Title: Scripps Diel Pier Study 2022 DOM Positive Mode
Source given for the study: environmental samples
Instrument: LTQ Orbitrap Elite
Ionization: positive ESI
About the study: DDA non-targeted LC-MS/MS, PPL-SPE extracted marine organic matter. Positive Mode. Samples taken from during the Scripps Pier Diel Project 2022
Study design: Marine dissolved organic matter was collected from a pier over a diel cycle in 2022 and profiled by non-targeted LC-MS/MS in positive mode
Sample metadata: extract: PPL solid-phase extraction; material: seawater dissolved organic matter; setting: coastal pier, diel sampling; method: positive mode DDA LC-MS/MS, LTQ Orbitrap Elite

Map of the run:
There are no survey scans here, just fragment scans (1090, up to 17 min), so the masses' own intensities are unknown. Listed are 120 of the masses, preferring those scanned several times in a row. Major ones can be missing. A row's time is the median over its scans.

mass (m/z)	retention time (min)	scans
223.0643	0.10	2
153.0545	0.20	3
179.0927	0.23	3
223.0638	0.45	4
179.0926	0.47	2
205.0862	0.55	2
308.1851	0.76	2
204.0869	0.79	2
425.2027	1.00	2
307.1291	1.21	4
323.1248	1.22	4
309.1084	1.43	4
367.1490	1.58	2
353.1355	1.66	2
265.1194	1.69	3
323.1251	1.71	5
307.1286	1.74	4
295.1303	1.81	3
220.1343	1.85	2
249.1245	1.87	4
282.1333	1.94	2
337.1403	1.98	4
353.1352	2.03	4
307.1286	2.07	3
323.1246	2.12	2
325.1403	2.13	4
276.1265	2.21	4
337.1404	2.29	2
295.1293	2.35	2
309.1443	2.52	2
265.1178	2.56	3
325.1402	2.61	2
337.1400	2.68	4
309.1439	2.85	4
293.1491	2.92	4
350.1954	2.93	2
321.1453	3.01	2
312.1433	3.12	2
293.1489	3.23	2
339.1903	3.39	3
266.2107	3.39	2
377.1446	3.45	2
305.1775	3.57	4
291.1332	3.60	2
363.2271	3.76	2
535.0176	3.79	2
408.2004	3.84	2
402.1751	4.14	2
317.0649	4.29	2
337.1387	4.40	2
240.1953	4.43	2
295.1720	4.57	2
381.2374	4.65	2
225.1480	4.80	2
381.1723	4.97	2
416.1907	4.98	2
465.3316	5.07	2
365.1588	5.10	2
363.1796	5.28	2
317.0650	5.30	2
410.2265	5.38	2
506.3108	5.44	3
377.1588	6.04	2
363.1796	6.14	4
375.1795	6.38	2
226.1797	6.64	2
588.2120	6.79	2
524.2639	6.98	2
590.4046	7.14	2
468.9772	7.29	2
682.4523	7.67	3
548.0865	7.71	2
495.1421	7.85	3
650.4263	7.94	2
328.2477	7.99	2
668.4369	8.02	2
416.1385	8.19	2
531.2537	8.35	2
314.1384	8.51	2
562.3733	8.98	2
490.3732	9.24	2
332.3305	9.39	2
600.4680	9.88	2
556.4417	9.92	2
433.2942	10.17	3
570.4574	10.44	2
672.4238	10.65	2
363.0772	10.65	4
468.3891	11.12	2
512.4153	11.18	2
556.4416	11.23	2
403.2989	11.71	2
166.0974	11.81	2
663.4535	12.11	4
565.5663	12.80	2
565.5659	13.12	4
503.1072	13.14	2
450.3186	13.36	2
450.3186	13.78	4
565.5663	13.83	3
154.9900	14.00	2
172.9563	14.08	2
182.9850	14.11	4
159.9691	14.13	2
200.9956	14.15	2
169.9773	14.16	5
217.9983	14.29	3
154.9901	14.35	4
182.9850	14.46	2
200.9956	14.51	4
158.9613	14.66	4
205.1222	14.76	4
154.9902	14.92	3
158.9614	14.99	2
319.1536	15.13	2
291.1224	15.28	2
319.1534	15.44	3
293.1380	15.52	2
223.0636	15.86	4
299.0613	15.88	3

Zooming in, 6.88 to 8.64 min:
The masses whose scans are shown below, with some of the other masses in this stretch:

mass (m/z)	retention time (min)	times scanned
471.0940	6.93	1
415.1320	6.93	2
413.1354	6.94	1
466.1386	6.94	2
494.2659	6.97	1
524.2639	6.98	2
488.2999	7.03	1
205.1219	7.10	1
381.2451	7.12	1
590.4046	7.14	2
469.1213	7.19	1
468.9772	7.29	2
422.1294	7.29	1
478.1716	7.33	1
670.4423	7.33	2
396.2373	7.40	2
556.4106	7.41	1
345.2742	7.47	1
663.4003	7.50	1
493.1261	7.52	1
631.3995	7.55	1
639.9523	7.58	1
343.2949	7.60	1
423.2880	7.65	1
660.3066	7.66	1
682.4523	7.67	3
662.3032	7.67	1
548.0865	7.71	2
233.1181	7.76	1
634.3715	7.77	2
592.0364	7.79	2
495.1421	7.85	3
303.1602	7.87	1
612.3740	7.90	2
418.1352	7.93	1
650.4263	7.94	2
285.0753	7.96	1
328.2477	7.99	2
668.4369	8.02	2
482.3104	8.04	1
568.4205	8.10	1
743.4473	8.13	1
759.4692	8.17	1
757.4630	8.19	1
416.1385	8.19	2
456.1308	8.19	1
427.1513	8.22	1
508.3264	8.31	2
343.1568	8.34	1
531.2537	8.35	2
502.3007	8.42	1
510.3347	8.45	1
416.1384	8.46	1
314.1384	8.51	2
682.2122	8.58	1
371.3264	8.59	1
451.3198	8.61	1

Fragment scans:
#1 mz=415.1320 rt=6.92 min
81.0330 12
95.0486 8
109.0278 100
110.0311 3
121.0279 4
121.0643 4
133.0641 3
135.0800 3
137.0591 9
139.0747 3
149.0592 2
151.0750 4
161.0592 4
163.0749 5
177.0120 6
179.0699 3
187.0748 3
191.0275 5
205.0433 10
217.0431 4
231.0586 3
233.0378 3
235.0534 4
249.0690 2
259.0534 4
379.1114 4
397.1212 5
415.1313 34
Fragments with one fitting formula: 137.0591 C8H9O2+, 109.0278 C6H5O2+, 95.0486 C6H7O+, 81.0330 C5H5O+.

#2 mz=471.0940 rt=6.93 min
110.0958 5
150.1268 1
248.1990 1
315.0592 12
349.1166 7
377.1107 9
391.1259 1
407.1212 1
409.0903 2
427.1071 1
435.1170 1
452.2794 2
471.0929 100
Precursor loses HCl to 435.1170. Fragments with one fitting formula: 150.1268 C10H16N+, 110.0958 C7H12N+.

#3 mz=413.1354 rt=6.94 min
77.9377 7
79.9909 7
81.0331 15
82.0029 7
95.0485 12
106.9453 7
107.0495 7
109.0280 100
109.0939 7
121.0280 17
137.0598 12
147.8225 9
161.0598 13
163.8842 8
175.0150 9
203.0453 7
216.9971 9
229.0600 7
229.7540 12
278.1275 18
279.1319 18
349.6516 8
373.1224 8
Fragments with one fitting formula: 109.0280 C6H5O2+, 95.0485 C6H7O+, 81.0331 C5H5O+.

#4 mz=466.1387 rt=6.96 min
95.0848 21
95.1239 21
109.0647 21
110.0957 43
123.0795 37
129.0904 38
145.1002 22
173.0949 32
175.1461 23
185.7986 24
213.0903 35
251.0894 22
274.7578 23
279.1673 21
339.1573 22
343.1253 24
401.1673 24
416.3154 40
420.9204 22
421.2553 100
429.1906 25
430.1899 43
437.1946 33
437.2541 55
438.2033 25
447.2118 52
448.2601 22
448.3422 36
Fragments with one fitting formula: 173.0949 C12H13O+, 145.1002 C11H13+, 129.0904 C7H13O2+, 123.0795 C8H11O+, 110.0957 C7H12N+, 109.0647 C7H9O+, 95.0848 C7H11+.

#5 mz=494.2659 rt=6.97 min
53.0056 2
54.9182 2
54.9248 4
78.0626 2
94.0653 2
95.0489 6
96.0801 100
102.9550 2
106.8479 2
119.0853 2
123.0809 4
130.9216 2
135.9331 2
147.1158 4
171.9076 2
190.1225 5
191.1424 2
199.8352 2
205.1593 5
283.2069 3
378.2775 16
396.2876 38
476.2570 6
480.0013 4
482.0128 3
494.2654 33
Precursor loses H3PO4 to 396.2876. Fragments with one fitting formula: 96.0801 C6H10N+, 95.0489 C6H7O+.

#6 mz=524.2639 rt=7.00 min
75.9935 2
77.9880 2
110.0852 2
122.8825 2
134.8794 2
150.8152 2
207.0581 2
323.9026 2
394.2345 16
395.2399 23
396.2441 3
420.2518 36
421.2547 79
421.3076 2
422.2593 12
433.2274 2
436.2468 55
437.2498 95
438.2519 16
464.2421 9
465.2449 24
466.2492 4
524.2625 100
Best ion formula, uncertain: C30H38NO7+. A better scan would help confirm this.

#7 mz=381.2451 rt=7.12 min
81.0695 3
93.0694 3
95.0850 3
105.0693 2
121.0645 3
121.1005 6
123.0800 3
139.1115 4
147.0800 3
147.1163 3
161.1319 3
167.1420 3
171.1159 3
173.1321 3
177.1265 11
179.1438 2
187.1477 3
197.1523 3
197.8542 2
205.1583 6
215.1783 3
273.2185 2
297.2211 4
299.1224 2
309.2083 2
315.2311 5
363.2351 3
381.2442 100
Candidate ion formulas, none certain: C22H37O3S+ 0.57. Assuming C22H37O3S+: assigned product ions: 315.2311 C21H31O2+, 215.1783 C16H23+, 205.1583 C14H21O+, 197.1523 C12H21O2+, 187.1477 C14H19+, 177.1265 C12H17O+, 173.1321 C13H17+, 171.1159 C13H15+, 167.1420 C11H19O+, 161.1319 C12H17+, 147.1163 C11H15+, 147.0800 C10H11O+, 139.1115 C9H15O+, 123.0800 C8H11O+, 121.1005 C9H13+, 121.0645 C8H9O+, 105.0693 C8H9+, 95.0850 C7H11+, 93.0694 C7H9+, 81.0695 C6H9+.

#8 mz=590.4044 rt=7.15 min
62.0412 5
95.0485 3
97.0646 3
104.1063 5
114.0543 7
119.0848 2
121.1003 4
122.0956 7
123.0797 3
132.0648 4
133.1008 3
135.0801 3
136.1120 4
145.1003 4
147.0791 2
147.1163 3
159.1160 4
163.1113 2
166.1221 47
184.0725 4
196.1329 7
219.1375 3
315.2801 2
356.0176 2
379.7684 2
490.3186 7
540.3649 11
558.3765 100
Composition C34H56NO7+; not identified further. A better scan would help confirm this. Estimated probability 0.94.
Peak formulas, by exact mass: 558.3765 C33H52NO6+ (CH4O lost); 540.3649 C33H50NO5+; 196.1329 C11H18NO2+; 166.1221 C10H16NO+; 132.0648 C5H10NO3+; 122.0956 C8H12N+; 121.1003 C9H13+; 114.0543 C5H8NO2+; 104.1063 C5H14NO+

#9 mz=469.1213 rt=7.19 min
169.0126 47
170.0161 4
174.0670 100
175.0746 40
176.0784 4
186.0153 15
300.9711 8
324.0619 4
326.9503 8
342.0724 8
Candidate ion formulas, none certain: C16H26N2O12P+ 0.54. Top candidate: [M+H]+ of C16H25N2O12P. Assuming C16H26N2O12P+: fragments: 342.0724 C14H17NO7P+, 324.0619 C14H15NO6P+, 186.0153 C3H9NO6P+, 175.0746 C11H11O2+, 169.0126 C7H5O5+.

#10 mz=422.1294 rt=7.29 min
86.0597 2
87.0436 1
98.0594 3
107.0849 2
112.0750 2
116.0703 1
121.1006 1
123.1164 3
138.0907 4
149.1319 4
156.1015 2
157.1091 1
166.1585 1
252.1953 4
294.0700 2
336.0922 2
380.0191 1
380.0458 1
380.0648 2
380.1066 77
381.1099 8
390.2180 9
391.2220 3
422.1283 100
Fragments with one fitting formula: 149.1319 C11H17+, 138.0907 C8H12NO+.

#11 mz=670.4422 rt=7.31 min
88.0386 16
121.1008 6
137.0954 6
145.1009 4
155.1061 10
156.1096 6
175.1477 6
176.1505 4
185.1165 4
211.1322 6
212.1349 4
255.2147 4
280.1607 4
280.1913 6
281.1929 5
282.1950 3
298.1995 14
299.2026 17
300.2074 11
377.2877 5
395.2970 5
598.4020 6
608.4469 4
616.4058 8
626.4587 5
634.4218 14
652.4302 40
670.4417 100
Precursor loses H2O to 652.4302. Fragments with one fitting formula: 155.1061 C9H15O2+, 145.1009 C11H13+, 137.0954 C9H13O+, 121.1008 C9H13+, 88.0386 C3H6NO2+.

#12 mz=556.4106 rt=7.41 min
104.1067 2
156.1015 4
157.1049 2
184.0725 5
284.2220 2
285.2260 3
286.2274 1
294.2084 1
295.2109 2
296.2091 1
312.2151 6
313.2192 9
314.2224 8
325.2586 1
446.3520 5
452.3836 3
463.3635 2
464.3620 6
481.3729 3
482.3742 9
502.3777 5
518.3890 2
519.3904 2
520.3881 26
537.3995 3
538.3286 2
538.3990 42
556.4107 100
Best ion formula, uncertain: C33H54N3O4+. Estimated probability 0.59.
Peak formulas, by exact mass: 556.4107 C33H54N3O4+ precursor; 538.3990 C33H52N3O3+ (H2O lost); 520.3881 C33H50N3O2+ (2 H2O lost); 502.3777 C33H48N3O+ (3 H2O lost); 482.3742 C32H50O3+•; 464.3620 C30H46N3O+ (C3H8O3 lost); 314.2224 C21H30O2+•; 312.2151 C17H30NO4+; 156.1015 C8H14NO2+; 104.1067 C5H14NO+

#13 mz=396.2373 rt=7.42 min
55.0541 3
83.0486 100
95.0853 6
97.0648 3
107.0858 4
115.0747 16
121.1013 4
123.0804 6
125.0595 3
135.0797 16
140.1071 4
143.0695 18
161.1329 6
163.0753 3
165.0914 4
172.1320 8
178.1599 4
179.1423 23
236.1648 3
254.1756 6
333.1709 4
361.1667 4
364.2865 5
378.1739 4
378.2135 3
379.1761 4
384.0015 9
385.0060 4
Best ion formula, uncertain: C21H34NO6+. Estimated probability 0.53.
Peak formulas, by exact mass: 179.1423 C12H19O+; 172.1320 C9H18NO2+; 143.0695 C7H11O3+; 140.1071 C8H14NO+; 135.0797 C9H11O+; 123.0804 C8H11O+; 115.0747 C6H11O2+; 95.0853 C7H11+; 83.0486 C5H7O+

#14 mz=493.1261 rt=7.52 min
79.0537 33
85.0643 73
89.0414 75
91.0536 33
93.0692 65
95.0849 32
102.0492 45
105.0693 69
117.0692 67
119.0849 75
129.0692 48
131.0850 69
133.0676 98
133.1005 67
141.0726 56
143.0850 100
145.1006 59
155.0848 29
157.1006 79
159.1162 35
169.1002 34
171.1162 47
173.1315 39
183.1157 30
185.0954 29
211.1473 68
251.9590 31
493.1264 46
Fragments with one fitting formula: 173.1315 C13H17+, 171.1162 C13H15+, 169.1002 C13H13+, 159.1162 C12H15+, 157.1006 C12H13+, 155.0848 C12H11+, 145.1006 C11H13+, 143.0850 C11H11+, 133.1005 C10H13+, 131.0850 C10H11+, 129.0692 C10H9+, 119.0849 C9H11+, 117.0692 C9H9+, 105.0693 C8H9+, 95.0849 C7H11+, 93.0692 C7H9+, 91.0536 C7H7+, 85.0643 C5H9O+, 79.0537 C6H7+. Candidate ion formulas, none certain: C22H25N2O9S+ 0.08.

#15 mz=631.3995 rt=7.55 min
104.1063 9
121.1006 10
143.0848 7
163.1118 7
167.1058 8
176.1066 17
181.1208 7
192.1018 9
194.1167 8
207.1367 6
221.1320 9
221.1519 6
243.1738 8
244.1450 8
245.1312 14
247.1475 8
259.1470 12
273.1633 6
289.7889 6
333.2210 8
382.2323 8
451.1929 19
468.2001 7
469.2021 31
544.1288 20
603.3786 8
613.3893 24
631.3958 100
Fragments with one fitting formula: 167.1058 C10H15O2+, 143.0848 C11H11+, 121.1006 C9H13+, 104.1063 C5H14NO+.

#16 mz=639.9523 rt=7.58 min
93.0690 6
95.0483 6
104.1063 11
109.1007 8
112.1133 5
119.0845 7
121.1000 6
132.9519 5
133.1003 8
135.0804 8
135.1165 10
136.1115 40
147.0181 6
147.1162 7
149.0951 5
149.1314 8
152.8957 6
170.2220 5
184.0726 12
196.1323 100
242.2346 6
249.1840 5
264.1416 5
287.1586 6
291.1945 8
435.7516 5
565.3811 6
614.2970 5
Fragments with one fitting formula: 149.1314 C11H17+, 149.0951 C10H13O+, 147.1162 C11H15+, 136.1115 C9H14N+, 135.1165 C10H15+, 133.1003 C10H13+, 119.0845 C9H11+, 109.1007 C8H13+, 104.1063 C5H14NO+, 95.0483 C6H7O+, 93.0690 C7H9+.

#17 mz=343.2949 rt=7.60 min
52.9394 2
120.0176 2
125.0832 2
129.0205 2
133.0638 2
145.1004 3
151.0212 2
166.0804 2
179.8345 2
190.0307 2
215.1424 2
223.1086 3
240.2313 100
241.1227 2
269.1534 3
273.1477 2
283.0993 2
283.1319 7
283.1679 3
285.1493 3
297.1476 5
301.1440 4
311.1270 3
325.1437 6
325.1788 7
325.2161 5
Composition C19H39N2O3+; not identified further. A better scan would help confirm this. Estimated probability 0.98.
Peak formulas, by exact mass: 240.2313 C15H30NO+

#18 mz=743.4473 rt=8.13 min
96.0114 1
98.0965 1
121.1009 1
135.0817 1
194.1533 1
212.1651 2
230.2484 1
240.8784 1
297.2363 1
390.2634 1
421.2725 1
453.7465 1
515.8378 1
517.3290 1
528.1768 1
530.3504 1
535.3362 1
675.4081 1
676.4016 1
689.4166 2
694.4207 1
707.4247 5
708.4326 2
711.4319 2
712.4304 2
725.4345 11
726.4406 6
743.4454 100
Precursor loses H2O to 725.4345, 2 H2O to 707.4247. Candidate ion formulas, none certain: C41H63N2O10+ 0.57. Top candidate: [M+H]+ of C41H62N2O10. Assuming C41H63N2O10+: assigned product ions: 725.4345 C41H61N2O9+, 707.4247 C41H59N2O8+, 676.4016 C37H58NO10+, 675.4081 C38H59O10+, 535.3362 C29H47N2O7+, 517.3290 C34H45O4+, 421.2725 C28H37O3+, 194.1533 C12H20NO+, 121.1009 C9H13+, 98.0965 C6H12N+.

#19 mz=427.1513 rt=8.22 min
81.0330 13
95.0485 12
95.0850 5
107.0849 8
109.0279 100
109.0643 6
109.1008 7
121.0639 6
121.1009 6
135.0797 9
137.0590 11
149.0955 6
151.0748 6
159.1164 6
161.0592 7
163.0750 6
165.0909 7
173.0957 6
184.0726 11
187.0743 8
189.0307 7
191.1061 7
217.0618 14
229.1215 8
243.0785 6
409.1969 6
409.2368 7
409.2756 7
Fragments with one fitting formula: 159.1164 C12H15+, 151.0748 C9H11O2+, 149.0955 C10H13O+, 137.0590 C8H9O2+, 135.0797 C9H11O+, 121.1009 C9H13+, 121.0639 C8H9O+, 109.1008 C8H13+, 109.0643 C7H9O+, 109.0279 C6H5O2+, 107.0849 C8H11+, 95.0850 C7H11+, 95.0485 C6H7O+, 81.0330 C5H5O+. Candidate ion formulas, none certain: C20H28O8P+ 0.22.

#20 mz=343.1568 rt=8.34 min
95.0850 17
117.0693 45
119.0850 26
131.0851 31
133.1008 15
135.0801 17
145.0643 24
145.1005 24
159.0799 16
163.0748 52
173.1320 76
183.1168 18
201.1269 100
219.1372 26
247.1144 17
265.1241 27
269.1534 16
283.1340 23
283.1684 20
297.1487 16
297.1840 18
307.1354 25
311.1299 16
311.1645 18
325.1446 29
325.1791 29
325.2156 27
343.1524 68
Precursor loses H2O to 325.1446, CH4O to 311.1299. Candidate ion formulas, none certain: C20H24ClN2O+ 0.72; C17H27O5S+ 0.21. Top candidate: [M+H]+ of C20H23ClN2O. Assuming C20H24ClN2O+: fragment formulas: 325.1446 C20H22ClN2+, 311.1299 C19H20ClN2+, 201.1269 C14H17O+, 183.1168 C14H15+, 173.1320 C13H17+, 159.0799 C11H11O+, 145.1005 C11H13+, 145.0643 C10H9O+, 135.0801 C9H11O+, 133.1008 C10H13+, 131.0851 C10H11+, 119.0850 C9H11+, 117.0693 C9H9+, 95.0850 C7H11+.

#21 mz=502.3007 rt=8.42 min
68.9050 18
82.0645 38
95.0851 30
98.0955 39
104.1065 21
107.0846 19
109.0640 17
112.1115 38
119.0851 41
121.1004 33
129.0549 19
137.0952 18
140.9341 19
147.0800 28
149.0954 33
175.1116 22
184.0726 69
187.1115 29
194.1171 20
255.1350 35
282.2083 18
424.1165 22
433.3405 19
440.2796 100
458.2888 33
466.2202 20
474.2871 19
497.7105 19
Fragments with one fitting formula: 149.0954 C10H13O+, 137.0952 C9H13O+, 121.1004 C9H13+, 119.0851 C9H11+, 112.1115 C7H14N+, 109.0640 C7H9O+, 107.0846 C8H11+, 104.1065 C5H14NO+, 98.0955 C6H12N+, 95.0851 C7H11+, 82.0645 C5H8N+.

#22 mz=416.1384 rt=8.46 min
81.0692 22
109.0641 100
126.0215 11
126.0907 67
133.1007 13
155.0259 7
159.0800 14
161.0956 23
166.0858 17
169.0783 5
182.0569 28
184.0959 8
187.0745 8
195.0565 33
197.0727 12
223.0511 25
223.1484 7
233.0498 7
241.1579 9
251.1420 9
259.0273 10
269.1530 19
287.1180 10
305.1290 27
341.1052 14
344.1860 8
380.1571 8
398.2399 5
Best ion formula, uncertain: C20H28Cl2NO4+. Estimated probability 0.62.
Peak formulas, by exact mass: 341.1052 C18H23Cl2O2+ (C2H5NO2 lost); 305.1290 C18H22ClO2+; 287.1180 C18H20ClO+; 269.1530 C18H21O2+; 259.0273 C12H13Cl2O2+; 251.1420 C18H19O+; 241.1579 C17H21O+; 223.0511 C12H12ClO2+; 197.0727 C11H14ClO+; 195.0565 C11H12ClO+; 187.0745 C12H11O2+; 184.0959 C9H14NO3+; 182.0569 C6H13ClNO3+; 166.0858 C9H12NO2+; 161.0956 C11H13O+; 159.0800 C11H11O+; 155.0259 C8H8ClO+; 133.1007 C10H13+; 126.0907 C7H12NO+; 126.0215 C7H7Cl+•; 109.0641 C7H9O+; 81.0692 C6H9+

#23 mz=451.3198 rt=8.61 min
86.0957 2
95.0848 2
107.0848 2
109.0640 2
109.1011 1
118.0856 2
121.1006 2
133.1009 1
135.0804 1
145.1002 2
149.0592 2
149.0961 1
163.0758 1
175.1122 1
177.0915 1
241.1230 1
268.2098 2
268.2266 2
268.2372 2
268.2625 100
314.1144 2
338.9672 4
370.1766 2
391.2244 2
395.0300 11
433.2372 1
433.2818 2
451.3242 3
Best ion formula, uncertain: C22H47N2O5S+. Estimated probability 0.70.
Peak formulas, by exact mass: 268.2625 C17H34NO+

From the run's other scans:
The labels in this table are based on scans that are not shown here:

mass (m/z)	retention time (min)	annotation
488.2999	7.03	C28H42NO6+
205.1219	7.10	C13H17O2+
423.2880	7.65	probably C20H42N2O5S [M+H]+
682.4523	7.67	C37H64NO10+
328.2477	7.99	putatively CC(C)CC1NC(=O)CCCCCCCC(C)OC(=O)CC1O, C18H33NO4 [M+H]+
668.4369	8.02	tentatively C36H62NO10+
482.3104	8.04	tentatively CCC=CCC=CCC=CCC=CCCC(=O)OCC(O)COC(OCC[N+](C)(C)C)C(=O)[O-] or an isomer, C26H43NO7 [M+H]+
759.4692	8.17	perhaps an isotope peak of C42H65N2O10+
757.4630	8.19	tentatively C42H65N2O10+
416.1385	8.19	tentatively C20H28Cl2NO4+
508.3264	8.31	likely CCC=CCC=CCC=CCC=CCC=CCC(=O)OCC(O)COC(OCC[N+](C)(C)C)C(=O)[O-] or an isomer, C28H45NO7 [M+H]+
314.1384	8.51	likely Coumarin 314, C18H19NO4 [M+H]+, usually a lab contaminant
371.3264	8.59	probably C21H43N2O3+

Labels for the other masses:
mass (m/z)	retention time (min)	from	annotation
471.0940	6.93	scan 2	no label
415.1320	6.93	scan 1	no label
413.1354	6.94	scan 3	no label
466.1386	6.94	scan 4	no label
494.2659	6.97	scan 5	no label
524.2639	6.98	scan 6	tentatively C30H38NO7+
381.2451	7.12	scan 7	no label
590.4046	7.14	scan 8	probably C34H56NO7+
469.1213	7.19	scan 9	no label
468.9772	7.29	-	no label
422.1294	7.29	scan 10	no label
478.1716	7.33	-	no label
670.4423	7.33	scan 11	no label
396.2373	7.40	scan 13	tentatively C21H34NO6+
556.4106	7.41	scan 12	tentatively C33H54N3O4+
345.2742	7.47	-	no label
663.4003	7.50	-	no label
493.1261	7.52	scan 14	no label
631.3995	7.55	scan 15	no label
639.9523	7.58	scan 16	no label
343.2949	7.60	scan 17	probably C19H39N2O3+
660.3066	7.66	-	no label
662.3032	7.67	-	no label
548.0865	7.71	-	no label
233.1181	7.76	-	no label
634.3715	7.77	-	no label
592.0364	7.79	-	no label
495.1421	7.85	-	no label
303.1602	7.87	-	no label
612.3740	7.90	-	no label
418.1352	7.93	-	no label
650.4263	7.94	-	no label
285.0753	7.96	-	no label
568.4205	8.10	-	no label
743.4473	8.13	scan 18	no label
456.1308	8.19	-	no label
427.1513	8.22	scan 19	no label
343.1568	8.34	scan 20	no label
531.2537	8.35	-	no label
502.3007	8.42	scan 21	no label
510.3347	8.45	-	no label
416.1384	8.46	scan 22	tentatively C20H28Cl2NO4+
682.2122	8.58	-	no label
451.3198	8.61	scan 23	tentatively C22H47N2O5S+